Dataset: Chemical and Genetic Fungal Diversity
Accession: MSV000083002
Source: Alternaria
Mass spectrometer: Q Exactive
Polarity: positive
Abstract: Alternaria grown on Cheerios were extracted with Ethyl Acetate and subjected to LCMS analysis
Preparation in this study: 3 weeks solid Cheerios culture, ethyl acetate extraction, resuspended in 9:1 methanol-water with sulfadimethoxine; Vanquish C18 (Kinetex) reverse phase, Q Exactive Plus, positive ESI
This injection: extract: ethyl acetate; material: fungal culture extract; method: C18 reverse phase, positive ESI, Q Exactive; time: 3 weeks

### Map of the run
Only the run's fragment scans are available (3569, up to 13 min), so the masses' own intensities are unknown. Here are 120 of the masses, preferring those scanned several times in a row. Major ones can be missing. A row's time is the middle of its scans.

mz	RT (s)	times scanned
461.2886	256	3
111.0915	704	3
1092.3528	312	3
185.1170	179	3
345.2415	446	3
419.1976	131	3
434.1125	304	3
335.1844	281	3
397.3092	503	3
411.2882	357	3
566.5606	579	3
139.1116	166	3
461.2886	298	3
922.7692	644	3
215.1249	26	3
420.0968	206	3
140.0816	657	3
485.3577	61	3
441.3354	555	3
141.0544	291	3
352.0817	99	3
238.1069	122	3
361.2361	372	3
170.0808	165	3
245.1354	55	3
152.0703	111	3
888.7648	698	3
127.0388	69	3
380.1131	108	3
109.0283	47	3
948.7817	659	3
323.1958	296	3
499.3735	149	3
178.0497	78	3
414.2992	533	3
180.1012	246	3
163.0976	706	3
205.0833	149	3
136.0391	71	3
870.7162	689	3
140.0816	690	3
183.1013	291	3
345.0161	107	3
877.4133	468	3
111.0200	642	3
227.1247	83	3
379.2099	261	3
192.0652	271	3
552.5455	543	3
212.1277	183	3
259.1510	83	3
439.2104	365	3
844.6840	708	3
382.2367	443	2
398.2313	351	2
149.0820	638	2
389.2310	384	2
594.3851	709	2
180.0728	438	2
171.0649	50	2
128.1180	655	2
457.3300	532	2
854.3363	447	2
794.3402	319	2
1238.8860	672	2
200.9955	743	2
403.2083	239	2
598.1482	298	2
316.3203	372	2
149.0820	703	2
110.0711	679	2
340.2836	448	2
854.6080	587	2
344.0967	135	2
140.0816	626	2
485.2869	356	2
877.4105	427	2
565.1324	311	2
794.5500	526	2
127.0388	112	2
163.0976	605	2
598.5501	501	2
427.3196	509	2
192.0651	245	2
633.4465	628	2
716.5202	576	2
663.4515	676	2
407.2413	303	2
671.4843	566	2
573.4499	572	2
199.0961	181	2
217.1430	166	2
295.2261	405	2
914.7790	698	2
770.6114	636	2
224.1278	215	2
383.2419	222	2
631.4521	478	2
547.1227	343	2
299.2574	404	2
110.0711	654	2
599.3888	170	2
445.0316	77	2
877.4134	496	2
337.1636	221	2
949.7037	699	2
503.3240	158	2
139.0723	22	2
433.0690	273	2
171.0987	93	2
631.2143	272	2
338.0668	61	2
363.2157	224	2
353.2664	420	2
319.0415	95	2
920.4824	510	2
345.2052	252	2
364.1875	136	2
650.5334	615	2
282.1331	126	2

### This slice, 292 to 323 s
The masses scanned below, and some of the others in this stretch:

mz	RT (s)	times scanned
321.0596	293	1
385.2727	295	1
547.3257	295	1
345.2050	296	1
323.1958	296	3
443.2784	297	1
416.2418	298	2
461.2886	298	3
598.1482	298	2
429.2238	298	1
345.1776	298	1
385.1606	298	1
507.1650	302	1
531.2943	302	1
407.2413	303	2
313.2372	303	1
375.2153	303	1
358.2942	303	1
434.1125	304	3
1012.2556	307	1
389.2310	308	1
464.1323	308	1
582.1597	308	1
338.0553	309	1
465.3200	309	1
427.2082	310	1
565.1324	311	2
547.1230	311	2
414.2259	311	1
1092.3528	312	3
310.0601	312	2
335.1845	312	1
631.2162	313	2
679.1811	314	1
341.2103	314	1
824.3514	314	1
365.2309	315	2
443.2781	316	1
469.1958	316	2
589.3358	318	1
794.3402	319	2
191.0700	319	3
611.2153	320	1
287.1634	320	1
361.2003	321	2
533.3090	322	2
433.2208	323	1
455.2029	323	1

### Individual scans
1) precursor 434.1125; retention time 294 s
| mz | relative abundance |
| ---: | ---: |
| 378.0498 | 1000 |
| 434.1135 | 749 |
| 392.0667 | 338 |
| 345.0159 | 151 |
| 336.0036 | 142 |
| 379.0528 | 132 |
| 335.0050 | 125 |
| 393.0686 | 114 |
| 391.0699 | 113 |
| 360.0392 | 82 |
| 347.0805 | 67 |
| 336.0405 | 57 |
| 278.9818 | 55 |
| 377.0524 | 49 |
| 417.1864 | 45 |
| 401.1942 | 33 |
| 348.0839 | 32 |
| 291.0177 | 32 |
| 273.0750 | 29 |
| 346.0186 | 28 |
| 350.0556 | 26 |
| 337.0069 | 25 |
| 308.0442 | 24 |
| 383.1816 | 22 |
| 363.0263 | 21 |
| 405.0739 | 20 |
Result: Precursor loses C3H6 to 392.0667, C4H8 to 378.0498. No formula scored well. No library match.

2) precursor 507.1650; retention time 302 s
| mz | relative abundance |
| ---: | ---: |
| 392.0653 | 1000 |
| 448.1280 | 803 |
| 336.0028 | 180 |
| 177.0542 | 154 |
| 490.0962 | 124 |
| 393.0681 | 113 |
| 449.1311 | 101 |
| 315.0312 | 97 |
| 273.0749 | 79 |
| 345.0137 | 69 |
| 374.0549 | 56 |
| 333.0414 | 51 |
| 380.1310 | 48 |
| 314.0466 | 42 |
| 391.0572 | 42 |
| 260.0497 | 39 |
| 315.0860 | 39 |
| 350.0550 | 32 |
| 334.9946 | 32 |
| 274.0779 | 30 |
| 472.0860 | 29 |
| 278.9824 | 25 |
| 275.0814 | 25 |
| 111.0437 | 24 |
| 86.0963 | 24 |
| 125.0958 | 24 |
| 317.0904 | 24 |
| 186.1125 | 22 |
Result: No formula scored well. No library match.

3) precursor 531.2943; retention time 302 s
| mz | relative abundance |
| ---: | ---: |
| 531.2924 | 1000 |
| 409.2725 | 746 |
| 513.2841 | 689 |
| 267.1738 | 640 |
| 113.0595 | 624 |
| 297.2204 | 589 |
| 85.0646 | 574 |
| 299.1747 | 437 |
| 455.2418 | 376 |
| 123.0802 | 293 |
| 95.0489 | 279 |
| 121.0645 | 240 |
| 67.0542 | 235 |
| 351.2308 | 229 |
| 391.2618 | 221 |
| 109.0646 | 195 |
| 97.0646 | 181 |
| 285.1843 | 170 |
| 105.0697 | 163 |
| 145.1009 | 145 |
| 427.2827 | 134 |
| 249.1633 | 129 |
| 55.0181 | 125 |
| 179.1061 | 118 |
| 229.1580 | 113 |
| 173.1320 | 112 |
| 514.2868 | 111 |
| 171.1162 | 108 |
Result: The ion is C30H43O8+. Estimated probability 0.98.
Peak formulas, by exact mass:
  531.2924: precursor
  513.2841: C30H41O7+ (H2O lost)
  455.2418: C27H35O6+ (C3H8O2 lost)
  427.2827: C27H39O4+ (C3H4O4 lost)
  409.2725: C27H37O3+ (C3H6O5 lost)
  391.2618: C27H35O2+ (C3H8O6 lost)
  351.2308: C24H31O2+ (C6H12O6 lost)
  297.2204: C21H29O+
  285.1843: C19H25O2+
  267.1738: C19H23O+
  249.1633: C19H21+
  229.1580: C16H21O+
  179.1061: C11H15O2+
  173.1320: C13H17+
  171.1162: C13H15+
  145.1009: C11H13+
  123.0802: C8H11O+
  121.0645: C8H9O+
  113.0595: C6H9O2+
  109.0646: C7H9O+
  105.0697: C8H9+
  97.0646: C6H9O+
  95.0489: C6H7O+
  85.0646: C5H9O+
  67.0542: C5H7+
  55.0181: C3H3O+

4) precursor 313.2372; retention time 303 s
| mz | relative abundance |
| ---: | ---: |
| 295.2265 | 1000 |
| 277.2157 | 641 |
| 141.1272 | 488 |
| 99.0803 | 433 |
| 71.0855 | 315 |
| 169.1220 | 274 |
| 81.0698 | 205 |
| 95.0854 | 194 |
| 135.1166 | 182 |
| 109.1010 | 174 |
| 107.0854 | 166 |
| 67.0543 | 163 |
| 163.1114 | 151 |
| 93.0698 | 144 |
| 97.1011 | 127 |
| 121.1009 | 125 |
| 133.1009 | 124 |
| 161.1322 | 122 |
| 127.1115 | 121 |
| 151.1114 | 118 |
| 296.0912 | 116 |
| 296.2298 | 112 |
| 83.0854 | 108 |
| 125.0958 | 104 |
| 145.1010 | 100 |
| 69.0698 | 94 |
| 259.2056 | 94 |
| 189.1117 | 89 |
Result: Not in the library, but it fragments like FA 18:2;O offset by +15.9949 = +O. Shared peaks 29, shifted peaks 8. So [M+H]+ of C18H32O4. Most simply an extra oxygen (hydroxylated or oxidized form), position undetermined. The formula is firmer than the structure.
Peak formulas, by exact mass:
  295.2265: C18H31O3+ (H2O lost)
  277.2157: C18H29O2+ (2 H2O lost)
  259.2056: C18H27O+ (3 H2O lost)
  169.1220: C10H17O2+ (C8H16O2 lost)
  163.1114: C11H15O+
  161.1322: C12H17+
  151.1114: C10H15O+ (C8H18O3 lost)
  145.1010: C11H13+
  135.1166: C10H15+ (C8H18O4 lost)
  133.1009: C10H13+
  127.1115: C8H15O+ (C10H18O3 lost)
  125.0958: C8H13O+ (C10H20O3 lost)
  121.1009: C9H13+ (C9H20O4 lost)
  109.1010: C8H13+
  107.0854: C8H11+
  99.0803: C6H11O+
  97.1011: C7H13+
  95.0854: C7H11+
  93.0698: C7H9+
  83.0854: C6H11+
  81.0698: C6H9+
  71.0855: C5H11+
  69.0698: C5H9+
  67.0543: C5H7+

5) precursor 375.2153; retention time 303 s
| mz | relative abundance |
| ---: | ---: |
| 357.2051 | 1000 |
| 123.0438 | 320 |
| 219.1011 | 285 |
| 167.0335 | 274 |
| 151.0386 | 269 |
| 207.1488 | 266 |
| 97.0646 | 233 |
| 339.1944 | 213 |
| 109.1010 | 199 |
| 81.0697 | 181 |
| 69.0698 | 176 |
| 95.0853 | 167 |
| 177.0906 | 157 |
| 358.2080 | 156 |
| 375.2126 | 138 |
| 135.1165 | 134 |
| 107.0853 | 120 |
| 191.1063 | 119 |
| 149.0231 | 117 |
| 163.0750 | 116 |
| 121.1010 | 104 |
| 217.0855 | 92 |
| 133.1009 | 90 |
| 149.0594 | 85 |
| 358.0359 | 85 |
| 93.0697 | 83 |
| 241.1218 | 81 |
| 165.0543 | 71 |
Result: The ion is C22H31O5+. Estimated probability 1.00.
Peak formulas, by exact mass:
  375.2126: precursor
  357.2051: C22H29O4+ (H2O lost)
  339.1944: C22H27O3+ (2 H2O lost)
  241.1218: C16H17O2+ (C6H14O3 lost)
  219.1011: C13H15O3+ (C9H16O2 lost)
  217.0855: C13H13O3+ (C9H18O2 lost)
  191.1063: C12H15O2+ (C10H16O3 lost)
  177.0906: C11H13O2+ (C11H18O3 lost)
  167.0335: C8H7O4+
  165.0543: C9H9O3+
  163.0750: C10H11O2+
  151.0386: C8H7O3+
  149.0594: C9H9O2+
  149.0231: C8H5O3+
  135.1165: C10H15+
  133.1009: C10H13+
  123.0438: C7H7O2+
  121.1010: C9H13+
  109.1010: C8H13+
  107.0853: C8H11+
  97.0646: C6H9O+
  95.0853: C7H11+
  93.0697: C7H9+
  81.0697: C6H9+
  69.0698: C5H9+

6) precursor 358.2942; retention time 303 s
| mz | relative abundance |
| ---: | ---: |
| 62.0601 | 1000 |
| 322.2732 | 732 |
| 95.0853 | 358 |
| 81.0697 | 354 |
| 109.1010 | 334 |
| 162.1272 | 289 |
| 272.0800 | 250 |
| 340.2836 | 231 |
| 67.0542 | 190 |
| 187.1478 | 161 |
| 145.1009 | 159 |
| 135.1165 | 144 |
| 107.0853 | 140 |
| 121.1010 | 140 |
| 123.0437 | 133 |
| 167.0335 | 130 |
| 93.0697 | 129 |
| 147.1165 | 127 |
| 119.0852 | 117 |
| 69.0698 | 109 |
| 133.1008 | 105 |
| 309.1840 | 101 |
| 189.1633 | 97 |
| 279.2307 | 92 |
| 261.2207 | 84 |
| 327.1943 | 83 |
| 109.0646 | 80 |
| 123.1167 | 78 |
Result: The ion is C20H40NO4+. Estimated probability 0.99.
Peak formulas, by exact mass:
  340.2836: C20H38NO3+ (H2O lost)
  322.2732: C20H36NO2+ (2 H2O lost)
  279.2307: C18H31O2+
  261.2207: C18H29O+
  189.1633: C14H21+
  187.1478: C14H19+
  162.1272: C11H16N+
  147.1165: C11H15+
  145.1009: C11H13+
  135.1165: C10H15+
  133.1008: C10H13+
  123.1167: C9H15+
  123.0437: C7H7O2+
  121.1010: C9H13+
  119.0852: C9H11+
  109.1010: C8H13+
  109.0646: C7H9O+
  107.0853: C8H11+
  95.0853: C7H11+
  93.0697: C7H9+
  81.0697: C6H9+
  69.0698: C5H9+
  67.0542: C5H7+
  62.0601: C2H8NO+

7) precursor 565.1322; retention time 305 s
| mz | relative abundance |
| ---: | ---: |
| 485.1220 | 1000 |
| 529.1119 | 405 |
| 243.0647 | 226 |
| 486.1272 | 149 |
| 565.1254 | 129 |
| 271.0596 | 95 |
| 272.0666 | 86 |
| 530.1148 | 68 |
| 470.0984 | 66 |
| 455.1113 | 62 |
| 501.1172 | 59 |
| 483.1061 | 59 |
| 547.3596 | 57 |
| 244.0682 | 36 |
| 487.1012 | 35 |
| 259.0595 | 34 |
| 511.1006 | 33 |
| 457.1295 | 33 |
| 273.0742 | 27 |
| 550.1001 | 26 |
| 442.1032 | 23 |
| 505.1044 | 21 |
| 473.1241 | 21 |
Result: Likely formula C29H24O12 ([M+H]+, ion C29H25O12+). Estimated probability 0.99.
Chance of each structure for C29H24O12 [M+H]+:
  COc1cc(O)c(C(=O)O)c(-c2c(C)cc(O)c(O)c2-c2c(O)c(O)cc(C)c2-c2cc(O)cc(O)c2C(=O)O)c1 (in silico) (0.13)
  not listed (0.87)
Peak formulas, by exact mass:
  529.1119: C29H21O10+ (2 H2O lost)
  501.1172: C28H21O9+ (CH2O2 + H2O lost)
  485.1220: C28H21O8+ (CH4O4 lost)
  483.1061: C28H19O8+
  455.1113: C27H19O7+ (C2H6O5 lost)
  271.0596: C15H11O5+
  243.0647: C14H11O4+

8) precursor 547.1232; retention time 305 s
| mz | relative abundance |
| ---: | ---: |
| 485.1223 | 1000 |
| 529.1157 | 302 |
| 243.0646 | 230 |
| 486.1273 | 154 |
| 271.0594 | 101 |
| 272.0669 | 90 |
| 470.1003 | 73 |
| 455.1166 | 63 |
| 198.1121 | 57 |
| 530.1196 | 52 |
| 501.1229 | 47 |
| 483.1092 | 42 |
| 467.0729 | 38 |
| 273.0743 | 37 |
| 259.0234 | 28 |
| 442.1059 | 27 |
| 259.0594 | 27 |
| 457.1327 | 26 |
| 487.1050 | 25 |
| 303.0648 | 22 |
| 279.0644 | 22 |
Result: Appears at about the same time as scan 7, and the two masses fit one molecule, C29H24O12, as [M+H]+ there and [M+H-H2O]+ here. The ion is then C29H23O11+.
Peak formulas, by exact mass:
  485.1223: C28H21O8+ (CH2O3 lost)
  271.0594: C15H11O5+
  243.0646: C14H11O4+

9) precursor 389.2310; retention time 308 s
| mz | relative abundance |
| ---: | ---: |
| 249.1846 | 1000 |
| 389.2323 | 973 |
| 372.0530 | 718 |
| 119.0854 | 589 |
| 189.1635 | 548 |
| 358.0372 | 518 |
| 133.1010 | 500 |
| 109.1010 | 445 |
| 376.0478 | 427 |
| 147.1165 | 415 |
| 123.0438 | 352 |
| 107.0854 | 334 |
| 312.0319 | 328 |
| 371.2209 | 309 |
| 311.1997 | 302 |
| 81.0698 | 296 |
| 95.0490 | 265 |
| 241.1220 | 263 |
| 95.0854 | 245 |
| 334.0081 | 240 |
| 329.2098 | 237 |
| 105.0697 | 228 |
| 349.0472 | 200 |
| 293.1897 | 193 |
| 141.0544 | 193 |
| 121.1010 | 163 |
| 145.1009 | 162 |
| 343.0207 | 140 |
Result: The ion is C23H33O5+. Estimated probability 0.99.
Peak formulas, by exact mass:
  389.2323: precursor
  371.2209: C23H31O4+ (H2O lost)
  329.2098: C21H29O3+ (C2H4O2 lost)
  311.1997: C21H27O2+ (C2H6O3 lost)
  293.1897: C21H25O+
  249.1846: C16H25O2+ (C7H8O3 lost)
  241.1220: C16H17O2+ (C7H16O3 lost)
  189.1635: C14H21+
  147.1165: C11H15+
  145.1009: C11H13+
  141.0544: C7H9O3+
  133.1010: C10H13+
  123.0438: C7H7O2+
  121.1010: C9H13+
  119.0854: C9H11+
  109.1010: C8H13+
  107.0854: C8H11+
  105.0697: C8H9+
  95.0854: C7H11+
  95.0490: C6H7O+
  81.0698: C6H9+

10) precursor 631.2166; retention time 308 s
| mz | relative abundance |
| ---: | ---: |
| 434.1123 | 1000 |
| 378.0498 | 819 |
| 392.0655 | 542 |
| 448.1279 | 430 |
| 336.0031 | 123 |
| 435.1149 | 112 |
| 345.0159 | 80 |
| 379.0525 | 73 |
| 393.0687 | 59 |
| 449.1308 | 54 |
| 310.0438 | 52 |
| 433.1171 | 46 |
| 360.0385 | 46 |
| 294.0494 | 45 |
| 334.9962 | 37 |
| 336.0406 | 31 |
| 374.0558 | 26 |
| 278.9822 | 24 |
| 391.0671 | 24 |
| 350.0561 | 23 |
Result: No formula scored well. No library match.

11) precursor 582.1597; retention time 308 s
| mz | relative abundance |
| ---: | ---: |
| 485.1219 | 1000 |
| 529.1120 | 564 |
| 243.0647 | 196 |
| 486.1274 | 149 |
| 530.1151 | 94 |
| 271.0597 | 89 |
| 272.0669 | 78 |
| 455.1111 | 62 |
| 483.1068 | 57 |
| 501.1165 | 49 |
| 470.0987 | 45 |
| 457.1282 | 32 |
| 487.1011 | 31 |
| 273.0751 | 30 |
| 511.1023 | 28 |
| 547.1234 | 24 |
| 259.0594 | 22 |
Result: Appears at about the same time as scan 7, and the two masses fit one molecule, C29H24O12, as [M+H]+ there and [M+NH4]+ here. So this ion is probably C29H28NO12+.
Peak formulas, by exact mass:
  529.1120: C29H21O10+ (2 H2O + NH3 lost)
  501.1165: C28H21O9+
  485.1219: C28H21O8+
  483.1068: C28H19O8+
  455.1111: C27H19O7+
  271.0597: C15H11O5+
  243.0647: C14H11O4+

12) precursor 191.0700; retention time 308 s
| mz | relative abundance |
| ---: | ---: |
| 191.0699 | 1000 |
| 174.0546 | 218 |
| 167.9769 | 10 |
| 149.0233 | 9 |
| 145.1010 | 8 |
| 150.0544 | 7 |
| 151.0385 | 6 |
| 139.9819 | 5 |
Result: The ion is C11H11O3+. This scan alone may not settle the call.

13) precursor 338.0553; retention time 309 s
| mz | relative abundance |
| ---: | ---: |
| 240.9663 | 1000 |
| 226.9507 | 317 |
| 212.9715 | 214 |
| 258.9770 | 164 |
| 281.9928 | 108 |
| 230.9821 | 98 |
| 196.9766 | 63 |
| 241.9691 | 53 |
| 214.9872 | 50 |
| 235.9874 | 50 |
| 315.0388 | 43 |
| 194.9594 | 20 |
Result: Likely inorganic or metal-containing ion. Estimated probability 0.80.

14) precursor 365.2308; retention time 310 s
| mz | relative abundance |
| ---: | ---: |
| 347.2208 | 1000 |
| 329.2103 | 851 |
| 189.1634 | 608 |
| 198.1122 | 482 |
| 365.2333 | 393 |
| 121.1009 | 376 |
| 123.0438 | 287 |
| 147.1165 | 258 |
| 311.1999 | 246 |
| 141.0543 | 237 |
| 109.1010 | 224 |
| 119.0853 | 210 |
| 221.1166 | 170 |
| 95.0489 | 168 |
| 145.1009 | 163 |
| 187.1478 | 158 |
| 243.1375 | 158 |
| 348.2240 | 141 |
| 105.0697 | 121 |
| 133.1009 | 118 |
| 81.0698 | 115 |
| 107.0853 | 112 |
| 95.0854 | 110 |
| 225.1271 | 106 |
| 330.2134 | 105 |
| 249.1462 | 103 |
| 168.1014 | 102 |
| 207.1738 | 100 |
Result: The ion is C21H33O5+. Estimated probability 1.00.
Peak formulas, by exact mass:
  365.2333: precursor
  347.2208: C21H31O4+ (H2O lost)
  329.2103: C21H29O3+ (2 H2O lost)
  311.1999: C21H27O2+ (3 H2O lost)
  221.1166: C13H17O3+ (C8H16O2 lost)
  207.1738: C14H23O+ (C7H10O4 lost)
  189.1634: C14H21+ (C7H12O5 lost)
  187.1478: C14H19+ (C7H14O5 lost)
  147.1165: C11H15+
  145.1009: C11H13+
  141.0543: C7H9O3+
  133.1009: C10H13+
  123.0438: C7H7O2+
  121.1009: C9H13+
  119.0853: C9H11+
  109.1010: C8H13+
  107.0853: C8H11+
  105.0697: C8H9+
  95.0854: C7H11+
  95.0489: C6H7O+
  81.0698: C6H9+

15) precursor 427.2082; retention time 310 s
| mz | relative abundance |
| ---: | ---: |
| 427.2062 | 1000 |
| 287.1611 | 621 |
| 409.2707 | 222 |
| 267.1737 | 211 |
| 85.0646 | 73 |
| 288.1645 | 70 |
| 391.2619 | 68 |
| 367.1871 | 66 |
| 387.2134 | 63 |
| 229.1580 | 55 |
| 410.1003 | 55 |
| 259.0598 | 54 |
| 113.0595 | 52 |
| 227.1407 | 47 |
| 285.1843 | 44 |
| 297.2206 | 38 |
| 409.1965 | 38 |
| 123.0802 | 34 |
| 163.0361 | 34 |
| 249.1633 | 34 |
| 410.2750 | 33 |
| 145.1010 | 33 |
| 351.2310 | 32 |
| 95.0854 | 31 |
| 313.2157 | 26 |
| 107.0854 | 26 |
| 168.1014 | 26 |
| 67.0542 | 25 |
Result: Likely formula C23H32O6 ([M+Na]+, ion C23H32NaO6+). Estimated probability 0.93.
Peak formulas, by exact mass:
  427.2062: precursor
  409.1965: C23H30NaO5+ (H2O lost)
  367.1871: C21H28NaO4+ (C2H4O2 lost)
  313.2157: C21H29O2+ (C2H3NaO4 lost)
  297.2206: C21H29O+ (C2H3NaO5 lost)
  287.1611: C16H24NaO3+ (C7H8O3 lost)
  285.1843: C19H25O2+ (C4H7NaO4 lost)
  267.1737: C19H23O+ (C4H9NaO5 lost)
  259.0598: C14H11O5+
  249.1633: C19H21+
  229.1580: C16H21O+ (C7H11NaO5 lost)
  227.1407: C14H20NaO+
  163.0361: C7H8NaO3+
  145.1010: C11H13+
  123.0802: C8H11O+
  113.0595: C6H9O2+
  107.0854: C8H11+
  95.0854: C7H11+
  85.0646: C5H9O+

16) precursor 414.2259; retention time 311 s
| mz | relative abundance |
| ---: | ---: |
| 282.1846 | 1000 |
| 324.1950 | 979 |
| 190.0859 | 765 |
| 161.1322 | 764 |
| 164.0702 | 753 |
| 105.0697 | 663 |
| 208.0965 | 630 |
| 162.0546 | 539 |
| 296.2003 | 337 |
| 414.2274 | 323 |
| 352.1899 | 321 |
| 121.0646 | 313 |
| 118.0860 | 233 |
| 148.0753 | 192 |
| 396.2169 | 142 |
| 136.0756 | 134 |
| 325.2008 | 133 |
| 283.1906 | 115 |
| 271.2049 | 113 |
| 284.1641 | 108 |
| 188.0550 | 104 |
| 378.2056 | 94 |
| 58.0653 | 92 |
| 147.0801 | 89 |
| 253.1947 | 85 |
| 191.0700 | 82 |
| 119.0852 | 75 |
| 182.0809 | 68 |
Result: Likely formula C24H31NO5 ([M+H]+, ion C24H32NO5+). Estimated probability 0.80.
Peak formulas, by exact mass:
  414.2274: precursor
  396.2169: C24H30NO4+ (H2O lost)
  378.2056: C24H28NO3+ (2 H2O lost)
  352.1899: C22H26NO3+ (C2H6O2 lost)
  324.1950: C21H26NO2+ (C3H6O3 lost)
  296.2003: C20H26NO+ (C4H6O4 lost)
  284.1641: C18H22NO2+ (C6H10O3 lost)
  282.1846: C19H24NO+ (C5H8O4 lost)
  271.2049: C19H27O+ (C5H5NO4 lost)
  253.1947: C19H25+ (C5H7NO5 lost)
  208.0965: C11H14NO3+
  191.0700: C11H11O3+
  190.0859: C11H12NO2+
  188.0550: C7H10NO5+
  182.0809: C9H12NO3+
  164.0702: C9H10NO2+
  162.0546: C9H8NO2+
  161.1322: C12H17+
  148.0753: C9H10NO+
  147.0801: C10H11O+
  136.0756: C8H10NO+
  121.0646: C8H9O+
  119.0852: C9H11+
  118.0860: C5H12NO2+
  105.0697: C8H9+
  58.0653: C3H8N+

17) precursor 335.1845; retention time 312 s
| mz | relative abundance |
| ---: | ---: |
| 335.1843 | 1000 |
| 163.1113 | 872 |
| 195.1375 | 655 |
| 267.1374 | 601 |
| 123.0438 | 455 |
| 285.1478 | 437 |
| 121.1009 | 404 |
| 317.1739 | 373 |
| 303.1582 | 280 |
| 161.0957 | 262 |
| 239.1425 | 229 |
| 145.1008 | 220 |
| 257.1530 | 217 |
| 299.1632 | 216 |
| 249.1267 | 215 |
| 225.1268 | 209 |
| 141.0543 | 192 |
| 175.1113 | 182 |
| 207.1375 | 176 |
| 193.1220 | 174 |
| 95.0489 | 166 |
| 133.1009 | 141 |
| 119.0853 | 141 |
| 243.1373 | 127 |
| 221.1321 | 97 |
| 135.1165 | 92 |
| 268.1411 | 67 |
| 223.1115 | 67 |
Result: The ion is C19H27O5+. Estimated probability 1.00.
Peak formulas, by exact mass:
  335.1843: precursor
  317.1739: C19H25O4+ (H2O lost)
  303.1582: C18H23O4+ (CH4O lost)
  299.1632: C19H23O3+ (2 H2O lost)
  285.1478: C18H21O3+
  267.1374: C18H19O2+
  257.1530: C17H21O2+ (C2H6O3 lost)
  249.1267: C18H17O+
  243.1373: C16H19O2+ (C3H8O3 lost)
  239.1425: C17H19O+
  225.1268: C16H17O+
  223.1115: C16H15O+
  221.1321: C17H17+
  207.1375: C13H19O2+ (C6H8O3 lost)
  195.1375: C12H19O2+ (C7H8O3 lost)
  193.1220: C12H17O2+ (C7H10O3 lost)
  175.1113: C12H15O+ (C7H12O4 lost)
  163.1113: C11H15O+ (C8H12O4 lost)
  161.0957: C11H13O+ (C8H14O4 lost)
  145.1008: C11H13+ (C8H14O5 lost)
  141.0543: C7H9O3+ (C12H18O2 lost)
  135.1165: C10H15+
  133.1009: C10H13+
  123.0438: C7H7O2+
  121.1009: C9H13+
  119.0853: C9H11+
  95.0489: C6H7O+

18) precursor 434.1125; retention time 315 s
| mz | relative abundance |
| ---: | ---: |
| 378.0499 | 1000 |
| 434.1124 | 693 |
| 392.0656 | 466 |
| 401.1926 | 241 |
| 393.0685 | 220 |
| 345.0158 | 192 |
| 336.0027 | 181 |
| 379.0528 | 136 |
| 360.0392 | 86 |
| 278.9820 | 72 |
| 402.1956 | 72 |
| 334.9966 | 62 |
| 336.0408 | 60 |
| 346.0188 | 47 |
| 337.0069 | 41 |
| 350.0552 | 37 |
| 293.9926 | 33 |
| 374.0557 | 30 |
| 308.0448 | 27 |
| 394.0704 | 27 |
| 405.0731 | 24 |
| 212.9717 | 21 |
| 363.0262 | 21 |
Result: Precursor loses C3H6 to 392.0656, C4H8 to 378.0499. No formula scored well. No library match.

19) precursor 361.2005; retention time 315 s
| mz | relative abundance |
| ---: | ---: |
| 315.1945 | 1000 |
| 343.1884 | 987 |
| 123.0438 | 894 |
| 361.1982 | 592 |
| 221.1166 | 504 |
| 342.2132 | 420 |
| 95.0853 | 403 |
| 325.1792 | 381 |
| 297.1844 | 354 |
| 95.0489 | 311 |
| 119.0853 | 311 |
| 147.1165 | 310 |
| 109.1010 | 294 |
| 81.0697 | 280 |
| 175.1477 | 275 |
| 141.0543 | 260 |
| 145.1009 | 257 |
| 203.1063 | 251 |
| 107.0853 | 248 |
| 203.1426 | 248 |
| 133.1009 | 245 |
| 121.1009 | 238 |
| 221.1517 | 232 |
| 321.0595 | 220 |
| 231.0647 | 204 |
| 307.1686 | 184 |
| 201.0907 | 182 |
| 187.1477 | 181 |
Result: Likely formula C21H28O5 ([M+H]+, ion C21H29O5+). Estimated probability 0.86.
Peak formulas, by exact mass:
  361.1982: precursor
  325.1792: C21H25O3+ (2 H2O lost)
  315.1945: C20H27O3+ (CH2O2 lost)
  307.1686: C21H23O2+ (3 H2O lost)
  297.1844: C20H25O2+ (CH2O2 + H2O lost)
  231.0647: C13H11O4+ (C8H18O lost)
  221.1166: C13H17O3+ (C8H12O2 lost)
  203.1426: C14H19O+ (C7H10O4 lost)
  203.1063: C13H15O2+ (C8H14O3 lost)
  201.0907: C13H13O2+ (C8H16O3 lost)
  187.1477: C14H19+ (C7H10O5 lost)
  175.1477: C13H19+ (C8H10O5 lost)
  147.1165: C11H15+
  145.1009: C11H13+
  141.0543: C7H9O3+
  133.1009: C10H13+
  123.0438: C7H7O2+
  121.1009: C9H13+
  119.0853: C9H11+
  109.1010: C8H13+
  107.0853: C8H11+
  95.0853: C7H11+
  95.0489: C6H7O+
  81.0697: C6H9+

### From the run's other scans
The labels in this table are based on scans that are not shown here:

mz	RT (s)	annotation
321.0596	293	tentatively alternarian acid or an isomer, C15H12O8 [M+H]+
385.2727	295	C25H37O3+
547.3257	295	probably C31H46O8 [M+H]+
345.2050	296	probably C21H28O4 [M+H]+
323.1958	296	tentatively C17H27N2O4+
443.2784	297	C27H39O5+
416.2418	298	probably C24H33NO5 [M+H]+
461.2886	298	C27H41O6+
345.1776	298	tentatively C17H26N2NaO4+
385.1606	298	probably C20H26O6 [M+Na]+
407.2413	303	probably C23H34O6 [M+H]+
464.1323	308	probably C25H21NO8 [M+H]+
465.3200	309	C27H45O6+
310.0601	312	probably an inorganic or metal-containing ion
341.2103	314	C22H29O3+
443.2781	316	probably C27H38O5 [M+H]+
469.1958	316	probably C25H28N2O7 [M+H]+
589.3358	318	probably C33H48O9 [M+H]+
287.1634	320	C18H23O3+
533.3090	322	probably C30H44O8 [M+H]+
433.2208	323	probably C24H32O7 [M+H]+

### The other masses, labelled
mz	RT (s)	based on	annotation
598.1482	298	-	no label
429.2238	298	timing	probably [M+Na]+ of the molecule that gives 407.2413 (C23H34O6)
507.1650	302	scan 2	no label
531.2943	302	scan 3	C30H43O8+
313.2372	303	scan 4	probably C18H32O4 [M+H]+
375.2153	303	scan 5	C22H31O5+
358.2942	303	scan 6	C20H40NO4+
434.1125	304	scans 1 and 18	no label
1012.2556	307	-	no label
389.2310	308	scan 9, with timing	probably [M+H-H2O]+ of the molecule that gives 407.2413 (C23H34O6)
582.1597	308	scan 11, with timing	probably [M+NH4]+ of the molecule that gives 565.1324 (C29H24O12)
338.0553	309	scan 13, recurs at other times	probably an inorganic or metal-containing ion (perhaps background, or a peak's tail)
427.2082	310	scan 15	probably C23H32O6 [M+Na]+
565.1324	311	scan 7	probably C29H24O12 [M+H]+
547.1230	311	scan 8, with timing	probably [M+H-H2O]+ of the molecule that gives 565.1324 (C29H24O12)
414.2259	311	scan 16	probably C24H31NO5 [M+H]+
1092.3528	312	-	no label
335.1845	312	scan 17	C19H27O5+
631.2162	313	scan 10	no label
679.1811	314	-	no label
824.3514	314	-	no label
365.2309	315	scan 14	C21H33O5+
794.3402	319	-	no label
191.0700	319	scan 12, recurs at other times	probably C11H11O3+ (perhaps background, or a peak's tail)
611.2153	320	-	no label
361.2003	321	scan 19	probably C21H28O5 [M+H]+
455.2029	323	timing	probably [M+Na]+ of the molecule that gives 433.2208 (C24H32O7)

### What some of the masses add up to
- At 303 s, 3 masses probably come from one molecule, C23H34O6: 407.2413 [M+H]+, 429.2238 [M+Na]+ and 389.2310 [M+H-H2O]+.
- At 311 s, 3 masses probably come from one molecule, C29H24O12: 565.1324 [M+H]+, 582.1597 [M+NH4]+ and 547.1230 [M+H-H2O]+.
- At 323 s, 2 masses probably come from one molecule, C24H32O7: 433.2208 [M+H]+ and 455.2029 [M+Na]+.